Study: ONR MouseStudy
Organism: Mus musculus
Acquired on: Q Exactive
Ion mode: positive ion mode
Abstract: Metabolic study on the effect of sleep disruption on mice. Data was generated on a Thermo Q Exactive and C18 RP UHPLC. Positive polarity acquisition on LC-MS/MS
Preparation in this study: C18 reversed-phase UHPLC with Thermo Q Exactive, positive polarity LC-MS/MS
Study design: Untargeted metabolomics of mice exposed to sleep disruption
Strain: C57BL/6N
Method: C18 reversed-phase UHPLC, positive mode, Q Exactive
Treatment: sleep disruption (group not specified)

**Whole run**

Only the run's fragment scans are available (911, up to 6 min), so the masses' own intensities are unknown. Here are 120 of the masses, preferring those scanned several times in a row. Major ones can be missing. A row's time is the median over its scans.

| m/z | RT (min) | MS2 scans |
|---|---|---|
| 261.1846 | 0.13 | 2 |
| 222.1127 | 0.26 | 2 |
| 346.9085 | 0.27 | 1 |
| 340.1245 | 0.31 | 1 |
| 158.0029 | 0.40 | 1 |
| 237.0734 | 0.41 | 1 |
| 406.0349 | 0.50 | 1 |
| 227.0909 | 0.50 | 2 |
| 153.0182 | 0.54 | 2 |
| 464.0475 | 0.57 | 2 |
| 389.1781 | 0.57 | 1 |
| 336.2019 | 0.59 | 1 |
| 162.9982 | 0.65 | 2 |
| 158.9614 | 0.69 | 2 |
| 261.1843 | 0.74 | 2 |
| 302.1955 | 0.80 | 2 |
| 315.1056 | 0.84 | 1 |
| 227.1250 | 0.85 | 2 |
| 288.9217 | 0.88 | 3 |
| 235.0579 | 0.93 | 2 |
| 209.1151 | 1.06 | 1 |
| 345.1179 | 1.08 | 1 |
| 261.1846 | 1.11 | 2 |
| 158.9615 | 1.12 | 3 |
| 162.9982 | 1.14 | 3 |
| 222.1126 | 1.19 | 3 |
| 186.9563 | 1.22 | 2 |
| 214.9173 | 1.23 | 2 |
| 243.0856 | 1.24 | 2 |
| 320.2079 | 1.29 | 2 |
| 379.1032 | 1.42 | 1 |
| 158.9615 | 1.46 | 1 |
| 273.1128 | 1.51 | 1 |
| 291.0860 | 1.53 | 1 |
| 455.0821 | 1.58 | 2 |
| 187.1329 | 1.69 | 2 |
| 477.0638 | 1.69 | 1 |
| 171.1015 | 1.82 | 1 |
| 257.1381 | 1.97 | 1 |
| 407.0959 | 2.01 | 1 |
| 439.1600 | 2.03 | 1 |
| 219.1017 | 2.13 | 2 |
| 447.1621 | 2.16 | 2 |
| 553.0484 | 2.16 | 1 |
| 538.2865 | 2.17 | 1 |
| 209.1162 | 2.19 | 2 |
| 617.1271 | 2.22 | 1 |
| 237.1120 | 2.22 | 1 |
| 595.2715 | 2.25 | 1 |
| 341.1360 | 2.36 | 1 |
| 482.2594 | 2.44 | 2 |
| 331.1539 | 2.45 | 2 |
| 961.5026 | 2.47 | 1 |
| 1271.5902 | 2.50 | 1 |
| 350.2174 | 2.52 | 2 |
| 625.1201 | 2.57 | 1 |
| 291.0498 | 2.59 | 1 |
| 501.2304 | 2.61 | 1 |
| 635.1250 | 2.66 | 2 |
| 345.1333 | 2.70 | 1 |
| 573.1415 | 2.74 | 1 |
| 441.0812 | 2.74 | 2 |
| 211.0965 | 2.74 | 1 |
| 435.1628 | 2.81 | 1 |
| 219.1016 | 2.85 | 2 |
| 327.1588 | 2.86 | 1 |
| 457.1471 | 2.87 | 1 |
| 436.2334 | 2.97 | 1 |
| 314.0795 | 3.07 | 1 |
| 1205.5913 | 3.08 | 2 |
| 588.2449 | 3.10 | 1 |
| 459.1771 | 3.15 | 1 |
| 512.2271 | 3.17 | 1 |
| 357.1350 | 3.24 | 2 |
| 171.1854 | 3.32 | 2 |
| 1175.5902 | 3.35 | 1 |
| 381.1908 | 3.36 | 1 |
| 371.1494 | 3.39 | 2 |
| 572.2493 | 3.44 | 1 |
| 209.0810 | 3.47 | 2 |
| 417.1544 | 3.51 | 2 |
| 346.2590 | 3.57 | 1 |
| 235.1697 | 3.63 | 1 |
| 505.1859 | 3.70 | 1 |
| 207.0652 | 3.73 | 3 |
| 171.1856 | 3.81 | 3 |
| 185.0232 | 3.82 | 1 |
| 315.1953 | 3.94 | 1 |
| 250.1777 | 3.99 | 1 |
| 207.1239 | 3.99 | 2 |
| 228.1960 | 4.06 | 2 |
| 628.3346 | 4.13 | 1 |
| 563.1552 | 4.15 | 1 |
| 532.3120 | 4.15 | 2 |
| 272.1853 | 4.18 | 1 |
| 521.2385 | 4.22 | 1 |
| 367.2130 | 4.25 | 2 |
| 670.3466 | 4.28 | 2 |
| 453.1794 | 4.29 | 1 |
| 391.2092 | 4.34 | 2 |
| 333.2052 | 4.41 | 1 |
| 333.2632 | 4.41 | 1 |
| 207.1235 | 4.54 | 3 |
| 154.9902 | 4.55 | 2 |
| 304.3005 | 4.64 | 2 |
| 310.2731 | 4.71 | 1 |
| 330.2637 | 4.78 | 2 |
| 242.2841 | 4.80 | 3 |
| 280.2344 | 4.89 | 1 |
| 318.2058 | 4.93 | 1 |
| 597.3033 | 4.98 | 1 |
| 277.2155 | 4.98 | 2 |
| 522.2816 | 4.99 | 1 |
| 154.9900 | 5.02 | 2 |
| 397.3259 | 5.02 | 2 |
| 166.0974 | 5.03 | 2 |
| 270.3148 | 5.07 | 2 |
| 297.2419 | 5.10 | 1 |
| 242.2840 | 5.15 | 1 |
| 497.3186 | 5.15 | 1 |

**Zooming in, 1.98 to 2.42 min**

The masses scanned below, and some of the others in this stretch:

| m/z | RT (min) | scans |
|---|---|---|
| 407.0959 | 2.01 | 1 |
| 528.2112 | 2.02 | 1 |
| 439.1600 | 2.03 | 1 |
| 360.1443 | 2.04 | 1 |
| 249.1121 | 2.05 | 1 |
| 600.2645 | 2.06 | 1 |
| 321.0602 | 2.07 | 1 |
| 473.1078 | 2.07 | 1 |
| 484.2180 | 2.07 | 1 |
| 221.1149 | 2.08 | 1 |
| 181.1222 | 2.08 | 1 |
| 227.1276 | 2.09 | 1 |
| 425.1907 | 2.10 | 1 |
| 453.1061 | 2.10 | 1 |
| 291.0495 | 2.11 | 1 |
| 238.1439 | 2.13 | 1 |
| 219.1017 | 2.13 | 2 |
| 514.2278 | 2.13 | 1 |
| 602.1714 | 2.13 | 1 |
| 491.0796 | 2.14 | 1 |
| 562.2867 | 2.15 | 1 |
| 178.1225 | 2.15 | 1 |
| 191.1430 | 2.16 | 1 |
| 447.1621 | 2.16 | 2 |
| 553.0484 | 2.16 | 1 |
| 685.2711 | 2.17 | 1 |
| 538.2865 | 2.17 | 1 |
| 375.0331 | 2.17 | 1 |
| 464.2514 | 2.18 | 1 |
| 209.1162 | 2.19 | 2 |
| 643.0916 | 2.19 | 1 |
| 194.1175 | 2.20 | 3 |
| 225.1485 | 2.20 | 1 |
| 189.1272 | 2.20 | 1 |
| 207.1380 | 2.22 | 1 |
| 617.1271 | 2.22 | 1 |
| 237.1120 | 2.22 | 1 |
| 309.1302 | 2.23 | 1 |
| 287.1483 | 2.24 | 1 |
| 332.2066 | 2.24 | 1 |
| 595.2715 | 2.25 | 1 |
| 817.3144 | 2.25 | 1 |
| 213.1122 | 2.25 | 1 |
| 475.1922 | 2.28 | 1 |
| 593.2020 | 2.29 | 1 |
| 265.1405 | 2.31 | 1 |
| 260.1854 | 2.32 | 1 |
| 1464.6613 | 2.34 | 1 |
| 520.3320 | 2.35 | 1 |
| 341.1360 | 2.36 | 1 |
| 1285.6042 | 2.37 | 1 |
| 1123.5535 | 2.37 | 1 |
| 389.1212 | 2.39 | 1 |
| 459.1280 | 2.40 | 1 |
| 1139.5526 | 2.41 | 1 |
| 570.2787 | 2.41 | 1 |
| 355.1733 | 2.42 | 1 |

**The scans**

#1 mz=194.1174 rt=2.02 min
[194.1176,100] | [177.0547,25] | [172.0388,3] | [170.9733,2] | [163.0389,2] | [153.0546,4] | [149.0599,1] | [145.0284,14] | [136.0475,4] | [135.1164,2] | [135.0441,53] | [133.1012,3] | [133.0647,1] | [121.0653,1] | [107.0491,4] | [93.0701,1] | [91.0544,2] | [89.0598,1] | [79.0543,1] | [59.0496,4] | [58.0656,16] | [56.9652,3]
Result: Best ion formula, uncertain: C11H16NO2+.
Annotated peaks: 58.0656 C3H8N+ | 59.0496 C3H7O+ | 91.0544 C7H7+ | 107.0491 C7H7O+ (loss of C4H9NO) | 133.1012 C10H13+ (loss of CH3NO2) | 135.0441 C8H7O2+ (loss of C3H9N) | 135.1164 C10H15+ (loss of CHNO2) | 194.1176 C11H16NO2+ precursor
Possible structures for C11H16NO2 [M]+ (probability): 0.16 (4-carboxyphenyl)methyl-trimethylazanium, C[N+](C)(C)Cc1ccc(C(=O)O)cc1 | 0.84 none of these

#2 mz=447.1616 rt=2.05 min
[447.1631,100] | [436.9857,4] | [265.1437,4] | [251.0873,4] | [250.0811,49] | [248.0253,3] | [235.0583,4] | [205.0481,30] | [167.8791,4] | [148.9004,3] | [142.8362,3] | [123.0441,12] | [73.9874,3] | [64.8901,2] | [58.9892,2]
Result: Ion C21H28NaO9+, likely [M+Na]+ of C21H28O9; structure open.
Annotated peaks: 123.0441 C7H7O2+ | 205.0481 C9H10NaO4+ | 235.0583 C10H12NaO5+ | 250.0811 C11H15NaO5+• | 265.1437 C15H21O4+ | 447.1631 C21H28NaO9+ precursor
Possible structures for C21H28O9 [M+Na]+ (probability): 0.46 COc1cc(C(O)C(CO)Oc2c(OC)cc(CC(O)CO)cc2OC)ccc1O | 0.08 COc1cc(C(O)C(CO)Oc2c(OC)cc(C(C)O)cc2OC)cc(OC)c1O | 0.46 none of these

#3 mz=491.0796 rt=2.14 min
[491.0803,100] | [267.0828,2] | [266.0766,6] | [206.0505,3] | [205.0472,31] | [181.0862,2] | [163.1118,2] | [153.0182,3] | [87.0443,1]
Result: Candidate ion formulas, none certain: C18H23N2O10S2+, score 0.13. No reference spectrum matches.

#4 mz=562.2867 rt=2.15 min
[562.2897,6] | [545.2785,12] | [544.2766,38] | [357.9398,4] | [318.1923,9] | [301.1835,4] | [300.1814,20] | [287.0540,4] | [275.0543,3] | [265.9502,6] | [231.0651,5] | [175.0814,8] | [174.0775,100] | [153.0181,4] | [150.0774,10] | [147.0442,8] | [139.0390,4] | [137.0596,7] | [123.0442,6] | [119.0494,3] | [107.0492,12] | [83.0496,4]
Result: Mass differences fit H2O to 544.2766. By mass alone: 123.0442 C7H7O2+. Formula: undetermined. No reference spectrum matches.

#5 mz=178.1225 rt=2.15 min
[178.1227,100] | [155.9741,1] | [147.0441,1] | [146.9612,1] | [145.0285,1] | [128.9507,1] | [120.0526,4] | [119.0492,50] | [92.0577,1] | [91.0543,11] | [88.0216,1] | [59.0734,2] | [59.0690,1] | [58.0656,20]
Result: Ion formula C11H16NO+; adduct and structure open. Likely class: Benzene and substituted derivatives.
Annotated peaks: 58.0656 C3H8N+ | 91.0543 C7H7+ (loss of C4H9NO) | 119.0492 C8H7O+ (loss of C3H9N) | 178.1227 C11H16NO+ precursor
Possible structures for C11H16NO [M]+ (probability): 0.34 (3-formylphenyl)methyl-trimethylazanium, C[N+](C)(C)Cc1cccc(C=O)c1 | 0.27 (2-formylphenyl)methyl-trimethylazanium, C[N+](C)(C)Cc1ccccc1C=O | 0.16 trimethyl(phenacyl)azanium, C[N+](C)(C)CC(=O)c1ccccc1 | 0.04 (4-formylphenyl)methyl-trimethylazanium, C[N+](C)(C)Cc1ccc(C=O)cc1 | 0.19 none of these

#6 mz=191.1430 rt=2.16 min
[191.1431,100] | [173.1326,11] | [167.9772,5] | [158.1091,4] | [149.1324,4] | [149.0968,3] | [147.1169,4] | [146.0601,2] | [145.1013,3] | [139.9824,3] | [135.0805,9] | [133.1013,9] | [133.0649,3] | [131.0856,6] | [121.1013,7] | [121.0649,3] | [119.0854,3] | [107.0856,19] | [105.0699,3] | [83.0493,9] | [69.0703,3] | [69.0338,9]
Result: Ion formula C13H19O+; adduct and structure open. Likely class: Organooxygen compounds.
Annotated peaks: 69.0338 C4H5O+ | 69.0703 C5H9+ | 83.0493 C5H7O+ | 105.0699 C8H9+ (loss of C5H10O) | 107.0856 C8H11+ (loss of C5H8O) | 119.0854 C9H11+ (loss of C4H8O) | 121.0649 C8H9O+ (loss of C5H10) | 121.1013 C9H13+ (loss of C4H6O) | 131.0856 C10H11+ (loss of C3H8O) | 133.0649 C9H9O+ (loss of C4H10) | 133.1013 C10H13+ (loss of C3H6O) | 135.0805 C9H11O+ (loss of C4H8) | 145.1013 C11H13+ (loss of C2H6O) | 147.1169 C11H15+ (loss of C2H4O) | 149.0968 C10H13O+ (loss of C3H6) | 149.1324 C11H17+ (loss of C2H2O) | 158.1091 C12H14+• | 173.1326 C13H17+ (loss of H2O) | 191.1431 C13H19O+ precursor

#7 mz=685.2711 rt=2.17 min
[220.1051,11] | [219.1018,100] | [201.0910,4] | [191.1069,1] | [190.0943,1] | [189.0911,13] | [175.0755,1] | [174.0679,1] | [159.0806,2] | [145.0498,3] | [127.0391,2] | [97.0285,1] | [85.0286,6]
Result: Tentatively COc1cc(C2c3cc(O)c(OC)cc3CC(CO)C2COC2OC(CO)C(O)C(O)C2OC2OC(CO)C(O)C(O)C2O)ccc1O or a related isomer (C32H44O16, [M+H]+). Likely class: Lignan glycosides.
Annotated peaks: 85.0286 C4H5O2+ | 189.0911 C12H13O2+ | 219.1018 C13H15O3+
Possible structures for C32H44O16 [M+H]+ (probability): 0.15 COc1cc(C2c3cc(O)c(OC)cc3CC(CO)C2COC2OC(CO)C(O)C(O)C2OC2OC(CO)C(O)C(O)C2O)ccc1O | 0.85 none of these

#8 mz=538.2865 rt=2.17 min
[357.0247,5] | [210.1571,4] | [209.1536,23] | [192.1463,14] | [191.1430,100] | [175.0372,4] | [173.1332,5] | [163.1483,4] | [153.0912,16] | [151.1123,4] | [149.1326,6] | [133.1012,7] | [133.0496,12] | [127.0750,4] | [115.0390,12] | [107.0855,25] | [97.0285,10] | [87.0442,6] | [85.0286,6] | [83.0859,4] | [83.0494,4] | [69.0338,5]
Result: [M+NH4]+ of C24H40O12; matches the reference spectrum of CC(C=CC1(O)C(C)CC(=O)CC1(C)C)OC1OC(COC2OCC(O)C(O)C2O)C(O)C(O)C1O. Regioisomers cannot be ruled out by MS2. (Lipids and lipid-like molecules / Fatty Acyls).
Annotated peaks: 69.0338 C4H5O+ | 83.0494 C5H7O+ | 85.0286 C4H5O2+ | 87.0442 C4H7O2+ | 97.0285 C5H5O2+ | 107.0855 C8H11+ | 115.0390 C5H7O3+ | 127.0750 C7H11O2+ | 133.0496 C5H9O4+ | 133.1012 C10H13+ | 149.1326 C11H17+ | 151.1123 C10H15O+ | 153.0912 C9H13O2+ | 163.1483 C12H19+ | 173.1332 C13H17+ | 191.1430 C13H19O+ | 209.1536 C13H21O2+

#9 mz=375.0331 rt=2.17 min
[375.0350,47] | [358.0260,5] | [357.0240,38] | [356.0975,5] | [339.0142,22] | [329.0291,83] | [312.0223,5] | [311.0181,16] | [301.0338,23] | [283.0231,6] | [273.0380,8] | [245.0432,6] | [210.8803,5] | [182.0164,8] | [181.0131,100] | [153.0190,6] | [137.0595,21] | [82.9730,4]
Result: Mass differences fit H2O to 357.0240, CH2O2 to 329.0291, CH2O2 + H2O to 311.0181, C2H2O3 to 301.0338. Candidate ion formulas, none certain: C17H11O10+, score 0.65; C9H15N2O12S+, score 0.23. Assuming C17H11O10+: assigned ions: 357.0240 C17H9O9+, 329.0291 C16H9O8+, 301.0338 C15H9O7+, 273.0380 C14H9O6+, 245.0432 C13H9O5+, 181.0131 C8H5O5+, 153.0190 C7H5O4+. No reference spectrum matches.

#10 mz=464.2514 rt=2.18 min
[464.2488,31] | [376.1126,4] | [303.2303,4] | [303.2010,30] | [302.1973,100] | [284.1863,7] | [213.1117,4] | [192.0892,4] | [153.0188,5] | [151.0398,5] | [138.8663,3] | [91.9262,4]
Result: Ion C22H34N5O6+, likely [M+H]+ of C22H33N5O6; structure open. Likely class: Polypeptides. This scan alone may not settle the call.
Annotated peaks: 151.0398 C8H7O3+ | 153.0188 C7H5O4+ | 302.1973 C16H24N5O+ | 464.2488 C22H34N5O6+ precursor
Possible structures for C22H33N5O6 [M+H]+ (probability): 0.11 CC(C)CC(N)C(=O)NC(CCC(N)=O)C(=O)NCC(=O)NC(Cc1ccccc1)C(=O)O (in silico) | 0.03 CCC(C)C(N)C(=O)NC(CCC(N)=O)C(=O)NCC(=O)NC(Cc1ccccc1)C(=O)O (in silico) | 0.86 none of these

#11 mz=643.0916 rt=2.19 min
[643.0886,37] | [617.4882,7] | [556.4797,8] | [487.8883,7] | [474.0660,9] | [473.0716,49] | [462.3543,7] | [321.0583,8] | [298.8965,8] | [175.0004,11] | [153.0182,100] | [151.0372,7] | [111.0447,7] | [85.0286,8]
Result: Best ion formula, uncertain: C27H24NaO17+.
Annotated peaks: 85.0286 C4H5O2+ | 111.0447 C6H7O2+ | 151.0372 C6H8NaO3+ | 153.0182 C7H5O4+ | 175.0004 C7H4NaO4+ | 321.0583 C13H14NaO8+ | 643.0886 C27H24NaO17+ precursor

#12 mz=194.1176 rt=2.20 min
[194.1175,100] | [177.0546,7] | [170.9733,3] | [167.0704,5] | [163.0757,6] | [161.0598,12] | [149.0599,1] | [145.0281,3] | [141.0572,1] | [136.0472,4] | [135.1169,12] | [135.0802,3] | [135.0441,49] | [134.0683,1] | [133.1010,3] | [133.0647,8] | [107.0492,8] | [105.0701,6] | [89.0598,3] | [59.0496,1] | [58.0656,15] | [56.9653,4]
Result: Ion C11H16NO2+, likely [M+H]+ of C11H15NO2; structure open.
Annotated peaks: 58.0656 C3H8N+ | 105.0701 C8H9+ (loss of C3H7NO2) | 107.0492 C7H7O+ (loss of C4H9NO) | 133.0647 C9H9O+ (loss of C2H7NO) | 133.1010 C10H13+ (loss of CH3NO2) | 135.0441 C8H7O2+ (loss of C3H9N) | 135.0802 C9H11O+ (loss of C2H5NO) | 135.1169 C10H15+ (loss of CHNO2) | 163.0757 C10H11O2+ (loss of CH5N) | 194.1175 C11H16NO2+ precursor

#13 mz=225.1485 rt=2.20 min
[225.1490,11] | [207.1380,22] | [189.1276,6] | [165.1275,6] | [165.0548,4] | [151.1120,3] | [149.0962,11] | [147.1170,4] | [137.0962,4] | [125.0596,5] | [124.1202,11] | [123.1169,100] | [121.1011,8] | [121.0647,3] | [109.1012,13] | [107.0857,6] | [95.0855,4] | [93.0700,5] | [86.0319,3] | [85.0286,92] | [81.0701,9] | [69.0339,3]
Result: Ion formula C13H21O3+; adduct and structure open.
Annotated peaks: 81.0701 C6H9+ | 85.0286 C4H5O2+ | 93.0700 C7H9+ | 107.0857 C8H11+ | 109.1012 C8H13+ | 121.1011 C9H13+ | 123.1169 C9H15+ | 125.0596 C7H9O2+ | 149.0962 C10H13O+ (loss of C3H8O2) | 165.1275 C11H17O+ (loss of C2H4O2) | 189.1276 C13H17O+ (loss of 2 H2O) | 207.1380 C13H19O2+ (loss of H2O) | 225.1490 C13H21O3+ precursor

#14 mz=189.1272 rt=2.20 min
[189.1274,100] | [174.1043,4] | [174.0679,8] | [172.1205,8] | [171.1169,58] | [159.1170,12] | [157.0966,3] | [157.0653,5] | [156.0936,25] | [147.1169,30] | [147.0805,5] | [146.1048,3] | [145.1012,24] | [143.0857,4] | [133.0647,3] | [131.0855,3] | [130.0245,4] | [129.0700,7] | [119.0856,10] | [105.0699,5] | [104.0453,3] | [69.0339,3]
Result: Ion formula C13H17O+; adduct and structure open.
Annotated peaks: 69.0339 C4H5O+ | 105.0699 C8H9+ (loss of C5H8O) | 119.0856 C9H11+ (loss of C4H6O) | 129.0700 C10H9+ (loss of C3H8O) | 131.0855 C10H11+ (loss of C3H6O) | 133.0647 C9H9O+ (loss of C4H8) | 143.0857 C11H11+ (loss of C2H6O) | 145.1012 C11H13+ (loss of C2H4O) | 147.0805 C10H11O+ (loss of C3H6) | 147.1169 C11H15+ (loss of C2H2O) | 156.0936 C12H12+• | 159.1170 C12H15+ (loss of CH2O) | 171.1169 C13H15+ (loss of H2O) | 189.1274 C13H17O+ precursor

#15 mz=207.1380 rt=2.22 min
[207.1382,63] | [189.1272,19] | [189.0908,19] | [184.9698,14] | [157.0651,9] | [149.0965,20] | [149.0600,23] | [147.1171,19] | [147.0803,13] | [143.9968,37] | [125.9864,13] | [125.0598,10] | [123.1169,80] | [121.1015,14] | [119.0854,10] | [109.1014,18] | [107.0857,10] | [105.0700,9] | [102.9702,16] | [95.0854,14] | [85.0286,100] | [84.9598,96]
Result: Ion C13H19O2+, likely [M+H]+ of C13H18O2; structure open.
Annotated peaks: 85.0286 C4H5O2+ | 95.0854 C7H11+ | 105.0700 C8H9+ | 107.0857 C8H11+ | 109.1014 C8H13+ (loss of C5H6O2) | 119.0854 C9H11+ (loss of C4H8O2) | 121.1015 C9H13+ (loss of C4H6O2) | 123.1169 C9H15+ (loss of C4H4O2) | 125.0598 C7H9O2+ (loss of C6H10) | 147.0803 C10H11O+ (loss of C3H8O) | 147.1171 C11H15+ (loss of C2H4O2) | 149.0600 C9H9O2+ (loss of C4H10) | 149.0965 C10H13O+ (loss of C3H6O) | 189.1272 C13H17O+ (loss of H2O) | 207.1382 C13H19O2+ precursor

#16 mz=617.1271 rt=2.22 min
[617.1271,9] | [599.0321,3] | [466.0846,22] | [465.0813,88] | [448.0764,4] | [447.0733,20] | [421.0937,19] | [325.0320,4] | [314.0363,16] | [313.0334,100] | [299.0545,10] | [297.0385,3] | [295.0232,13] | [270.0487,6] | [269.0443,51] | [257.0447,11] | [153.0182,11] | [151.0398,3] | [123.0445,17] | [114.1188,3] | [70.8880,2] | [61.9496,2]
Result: By mass alone: 123.0445 C7H7O2+. Candidate ion formulas, none certain: C32H25O13+, score 0.42; C25H30O16P+, score 0.15. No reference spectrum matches.

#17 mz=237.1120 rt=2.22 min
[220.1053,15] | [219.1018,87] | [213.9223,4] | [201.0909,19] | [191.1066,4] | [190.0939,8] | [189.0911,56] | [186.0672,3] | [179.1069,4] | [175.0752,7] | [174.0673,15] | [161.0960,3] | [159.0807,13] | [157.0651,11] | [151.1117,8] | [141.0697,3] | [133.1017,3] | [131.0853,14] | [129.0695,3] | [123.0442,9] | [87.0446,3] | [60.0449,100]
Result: Ion C13H17O4+, likely [M+H]+ of C13H16O4; structure open.
Annotated peaks: 123.0442 C7H7O2+ | 131.0853 C10H11+ | 151.1117 C10H15O+ (loss of C3H2O3) | 157.0651 C11H9O+ | 159.0807 C11H11O+ (loss of C2H6O3) | 174.0673 C11H10O2+• | 175.0752 C11H11O2+ (loss of C2H6O2) | 189.0911 C12H13O2+ (loss of CH4O2) | 201.0909 C13H13O2+ (loss of 2 H2O) | 219.1018 C13H15O3+ (loss of H2O)
Possible structures for C13H16O4 [M+H]+ (probability): 0.34 COc1cc(C2OCC3COCC32)ccc1O | 0.14 COc1cc(C23COCC2COC3)ccc1O | 0.52 none of these

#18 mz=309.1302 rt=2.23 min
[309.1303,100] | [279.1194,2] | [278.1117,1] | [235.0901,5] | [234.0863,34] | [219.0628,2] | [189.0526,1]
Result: Ion C14H22NaO6+, likely [M+Na]+ of C14H22O6; structure open. Likely class: Benzene and substituted derivatives.
Annotated peaks: 219.0628 C10H12NaO4+ (loss of C4H10O2) | 234.0863 C11H15NaO4+• | 279.1194 C13H20NaO5+ (loss of CH2O) | 309.1303 C14H22NaO6+ precursor
Possible structures for C14H22O6 [M+Na]+ (probability): 0.48 COc1cc(CCCO)cc(OC)c1OC(CO)CO | 0.52 none of these

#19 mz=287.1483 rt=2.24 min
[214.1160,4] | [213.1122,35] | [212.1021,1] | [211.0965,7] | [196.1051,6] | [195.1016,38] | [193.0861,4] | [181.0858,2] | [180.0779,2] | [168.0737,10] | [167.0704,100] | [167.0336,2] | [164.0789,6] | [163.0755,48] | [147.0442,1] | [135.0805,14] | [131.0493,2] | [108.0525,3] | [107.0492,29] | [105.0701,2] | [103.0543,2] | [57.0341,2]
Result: Comes out with scan 18, and the two masses fit one molecule, C14H22O6, as [M+Na]+ there and [M+H]+ here. The ion is then C14H23O6+.
Annotated peaks: 107.0492 C7H7O+ | 135.0805 C9H11O+ | 167.0704 C9H11O3+ | 193.0861 C11H13O3+ | 195.1016 C11H15O3+ (loss of C3H8O3) | 211.0965 C11H15O4+ (loss of C3H8O2) | 213.1122 C11H17O4+ (loss of C3H6O2)
Possible structures for C14H22O6 [M+H]+ (probability): 0.14 COc1cc(CCCO)cc(OC)c1OC(CO)CO | 0.86 none of these

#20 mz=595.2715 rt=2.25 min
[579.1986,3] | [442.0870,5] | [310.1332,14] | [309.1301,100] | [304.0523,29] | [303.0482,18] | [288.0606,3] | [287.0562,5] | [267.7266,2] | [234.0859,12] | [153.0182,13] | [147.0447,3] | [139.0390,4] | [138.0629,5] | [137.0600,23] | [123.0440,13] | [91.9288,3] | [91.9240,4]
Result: Appears at about the same time as scan 18, and together they fit one molecule, C14H22O6, as [M+Na]+ there and [2M+Na]+ here. So this ion is probably C28H44NaO12+.
Annotated peaks: 123.0440 C7H7O2+ | 137.0600 C8H9O2+ | 139.0390 C7H7O3+ | 153.0182 C7H5O4+ | 234.0859 C11H15NaO4+• | 287.0562 C15H11O6+ | 309.1301 C14H22NaO6+

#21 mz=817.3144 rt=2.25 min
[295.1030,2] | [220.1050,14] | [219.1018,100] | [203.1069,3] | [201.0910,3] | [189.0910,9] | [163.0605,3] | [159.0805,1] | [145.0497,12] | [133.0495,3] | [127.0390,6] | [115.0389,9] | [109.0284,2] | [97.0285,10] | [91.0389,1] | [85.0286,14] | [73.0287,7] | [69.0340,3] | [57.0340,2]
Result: Best ion formula, uncertain: C37H53O20+.
Annotated peaks: 73.0287 C3H5O2+ | 85.0286 C4H5O2+ | 97.0285 C5H5O2+ | 115.0389 C5H7O3+ | 127.0390 C6H7O3+ | 145.0497 C6H9O4+ | 189.0910 C12H13O2+ | 219.1018 C13H15O3+

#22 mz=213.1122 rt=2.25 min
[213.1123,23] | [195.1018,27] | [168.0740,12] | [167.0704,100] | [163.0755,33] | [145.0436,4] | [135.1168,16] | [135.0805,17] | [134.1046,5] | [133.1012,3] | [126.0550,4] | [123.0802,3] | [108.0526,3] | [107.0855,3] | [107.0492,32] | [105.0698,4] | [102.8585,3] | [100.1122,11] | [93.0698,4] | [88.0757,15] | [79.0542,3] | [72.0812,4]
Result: Ion formula C11H17O4+; adduct and structure open. Likely class: Phenols.
Annotated peaks: 107.0492 C7H7O+ | 135.0805 C9H11O+ (loss of C2H6O3) | 135.1168 C10H15+ (loss of CH2O4) | 163.0755 C10H11O2+ | 167.0704 C9H11O3+ (loss of C2H6O) | 195.1018 C11H15O3+ (loss of H2O) | 213.1123 C11H17O4+ precursor

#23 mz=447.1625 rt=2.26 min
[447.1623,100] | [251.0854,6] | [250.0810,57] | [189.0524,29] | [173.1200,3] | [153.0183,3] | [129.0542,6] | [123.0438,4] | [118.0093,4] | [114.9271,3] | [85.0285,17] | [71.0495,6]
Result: [M+Na]+ of C21H28O9; best candidate, uncertain: COc1cc(C(O)C(CO)Oc2c(OC)cc(CC(O)CO)cc2OC)ccc1O.
Annotated peaks: 71.0495 C4H7O+ | 85.0285 C4H5O2+ | 123.0438 C7H7O2+ | 129.0542 C6H9O3+ | 153.0183 C7H5O4+ | 189.0524 C9H10NaO3+ | 250.0810 C11H15NaO5+• | 447.1623 C21H28NaO9+ precursor
Possible structures for C21H28O9 [M+Na]+ (probability): 0.62 COc1cc(C(O)C(CO)Oc2c(OC)cc(CC(O)CO)cc2OC)ccc1O | 0.07 COc1cc(C(O)C(CO)Oc2c(OC)cc(C(C)O)cc2OC)cc(OC)c1O | 0.31 none of these

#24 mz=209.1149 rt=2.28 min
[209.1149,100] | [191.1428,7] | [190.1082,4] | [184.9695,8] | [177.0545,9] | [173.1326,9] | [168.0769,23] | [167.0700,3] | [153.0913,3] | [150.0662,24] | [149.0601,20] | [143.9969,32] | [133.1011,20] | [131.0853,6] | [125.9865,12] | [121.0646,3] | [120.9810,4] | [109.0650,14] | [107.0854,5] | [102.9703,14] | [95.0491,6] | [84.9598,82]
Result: Best ion formula, uncertain: C10H18NaO3+. This spectrum alone may not be enough to confirm it.

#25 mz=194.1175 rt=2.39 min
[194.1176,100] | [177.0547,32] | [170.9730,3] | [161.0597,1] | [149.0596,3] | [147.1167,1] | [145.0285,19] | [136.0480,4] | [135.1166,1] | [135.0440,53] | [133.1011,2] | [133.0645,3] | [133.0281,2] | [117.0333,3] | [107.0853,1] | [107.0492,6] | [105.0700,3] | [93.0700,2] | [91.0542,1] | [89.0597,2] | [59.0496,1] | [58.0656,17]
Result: Best ion formula, uncertain: C11H16NO2+.
Annotated peaks: 58.0656 C3H8N+ | 105.0700 C8H9+ (loss of C3H7NO2) | 107.0492 C7H7O+ (loss of C4H9NO) | 117.0333 C8H5O+ | 133.0645 C9H9O+ (loss of C2H7NO) | 133.1011 C10H13+ (loss of CH3NO2) | 135.0440 C8H7O2+ (loss of C3H9N) | 149.0596 C9H9O2+ (loss of C2H7N) | 194.1176 C11H16NO2+ precursor
Possible structures for C11H16NO2 [M]+ (probability): 0.16 (4-carboxyphenyl)methyl-trimethylazanium, C[N+](C)(C)Cc1ccc(C(=O)O)cc1 | 0.84 none of these

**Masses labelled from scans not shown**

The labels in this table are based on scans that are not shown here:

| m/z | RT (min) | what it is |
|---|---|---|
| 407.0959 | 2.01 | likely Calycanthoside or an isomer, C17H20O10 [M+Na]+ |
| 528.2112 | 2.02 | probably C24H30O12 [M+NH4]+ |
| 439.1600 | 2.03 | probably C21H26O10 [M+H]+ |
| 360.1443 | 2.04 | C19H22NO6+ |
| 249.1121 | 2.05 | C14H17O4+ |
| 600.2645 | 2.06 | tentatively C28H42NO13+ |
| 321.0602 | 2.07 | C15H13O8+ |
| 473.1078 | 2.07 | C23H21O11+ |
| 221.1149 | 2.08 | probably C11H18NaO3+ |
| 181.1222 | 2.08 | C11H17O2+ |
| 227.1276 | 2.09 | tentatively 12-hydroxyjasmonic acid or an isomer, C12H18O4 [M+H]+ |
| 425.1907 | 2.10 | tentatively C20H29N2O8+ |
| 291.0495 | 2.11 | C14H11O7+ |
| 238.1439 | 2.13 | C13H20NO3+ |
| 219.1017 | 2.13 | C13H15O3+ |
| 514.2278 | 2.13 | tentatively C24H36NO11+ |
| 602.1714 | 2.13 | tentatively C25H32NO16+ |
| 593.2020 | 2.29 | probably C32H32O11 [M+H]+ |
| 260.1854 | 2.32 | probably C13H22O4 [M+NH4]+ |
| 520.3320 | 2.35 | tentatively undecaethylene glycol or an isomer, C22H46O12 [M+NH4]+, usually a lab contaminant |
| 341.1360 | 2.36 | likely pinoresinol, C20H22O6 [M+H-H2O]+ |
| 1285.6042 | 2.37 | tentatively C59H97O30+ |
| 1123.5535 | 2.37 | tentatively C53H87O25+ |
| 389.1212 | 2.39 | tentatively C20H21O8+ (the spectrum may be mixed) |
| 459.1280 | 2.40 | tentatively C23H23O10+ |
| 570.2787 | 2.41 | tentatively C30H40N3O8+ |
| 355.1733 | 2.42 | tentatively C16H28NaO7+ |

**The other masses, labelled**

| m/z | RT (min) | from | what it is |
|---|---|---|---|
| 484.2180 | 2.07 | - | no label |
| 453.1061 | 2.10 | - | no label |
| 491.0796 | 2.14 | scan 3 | no label |
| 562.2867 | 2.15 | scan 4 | no label |
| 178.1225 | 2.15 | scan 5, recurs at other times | C11H16NO+ (perhaps background, or a peak's tail) |
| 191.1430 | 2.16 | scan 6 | C13H19O+ |
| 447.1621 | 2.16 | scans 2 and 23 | tentatively COc1cc(C(O)C(CO)Oc2c(OC)cc(CC(O)CO)cc2OC)ccc1O, C21H28O9 [M+Na]+ |
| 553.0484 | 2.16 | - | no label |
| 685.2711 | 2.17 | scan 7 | tentatively COc1cc(C2c3cc(O)c(OC)cc3CC(CO)C2COC2OC(CO)C(O)C(O)C2OC2OC(CO)C(O)C(O)C2O)ccc1O or an isomer, C32H44O16 [M+H]+ |
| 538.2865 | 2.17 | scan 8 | putatively CC(C=CC1(O)C(C)CC(=O)CC1(C)C)OC1OC(COC2OCC(O)C(O)C2O)C(O)C(O)C1O or an isomer, C24H40O12 [M+NH4]+ |
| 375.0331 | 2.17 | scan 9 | no label |
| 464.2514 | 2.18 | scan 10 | probably C22H33N5O6 [M+H]+ |
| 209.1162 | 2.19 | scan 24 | tentatively C10H18NaO3+ |
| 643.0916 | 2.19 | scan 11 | tentatively C27H24NaO17+ |
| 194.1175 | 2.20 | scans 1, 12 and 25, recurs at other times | probably C11H15NO2 [M+H]+ (perhaps background, or a peak's tail) |
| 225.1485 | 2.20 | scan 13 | C13H21O3+ |
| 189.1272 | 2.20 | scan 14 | C13H17O+ |
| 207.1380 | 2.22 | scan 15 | probably C13H18O2 [M+H]+ |
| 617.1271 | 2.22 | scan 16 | no label |
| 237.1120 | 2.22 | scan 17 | probably C13H16O4 [M+H]+ |
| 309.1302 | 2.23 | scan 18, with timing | probably [M+Na]+ of the molecule that gives 287.1483 (C14H22O6) |
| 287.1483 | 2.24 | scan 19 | probably C14H22O6 [M+H]+ |
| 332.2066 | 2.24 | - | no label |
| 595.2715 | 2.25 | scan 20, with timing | probably [2M+Na]+ of the molecule that gives 287.1483 (C14H22O6) |
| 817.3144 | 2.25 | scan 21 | tentatively C37H53O20+ |
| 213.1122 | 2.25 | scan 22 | C11H17O4+ |
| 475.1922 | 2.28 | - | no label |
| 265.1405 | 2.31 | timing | probably [M+Na]+ of the molecule that gives 260.1854 (C13H22O4) |
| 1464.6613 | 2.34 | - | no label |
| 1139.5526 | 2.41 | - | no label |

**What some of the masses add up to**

- At 2.24 min, 3 masses probably come from one molecule, C14H22O6: 287.1483 [M+H]+, 309.1302 [M+Na]+ and 595.2715 [2M+Na]+.
- At 2.32 min, 2 masses probably come from one molecule, C13H22O4: 260.1854 [M+NH4]+ and 265.1405 [M+Na]+.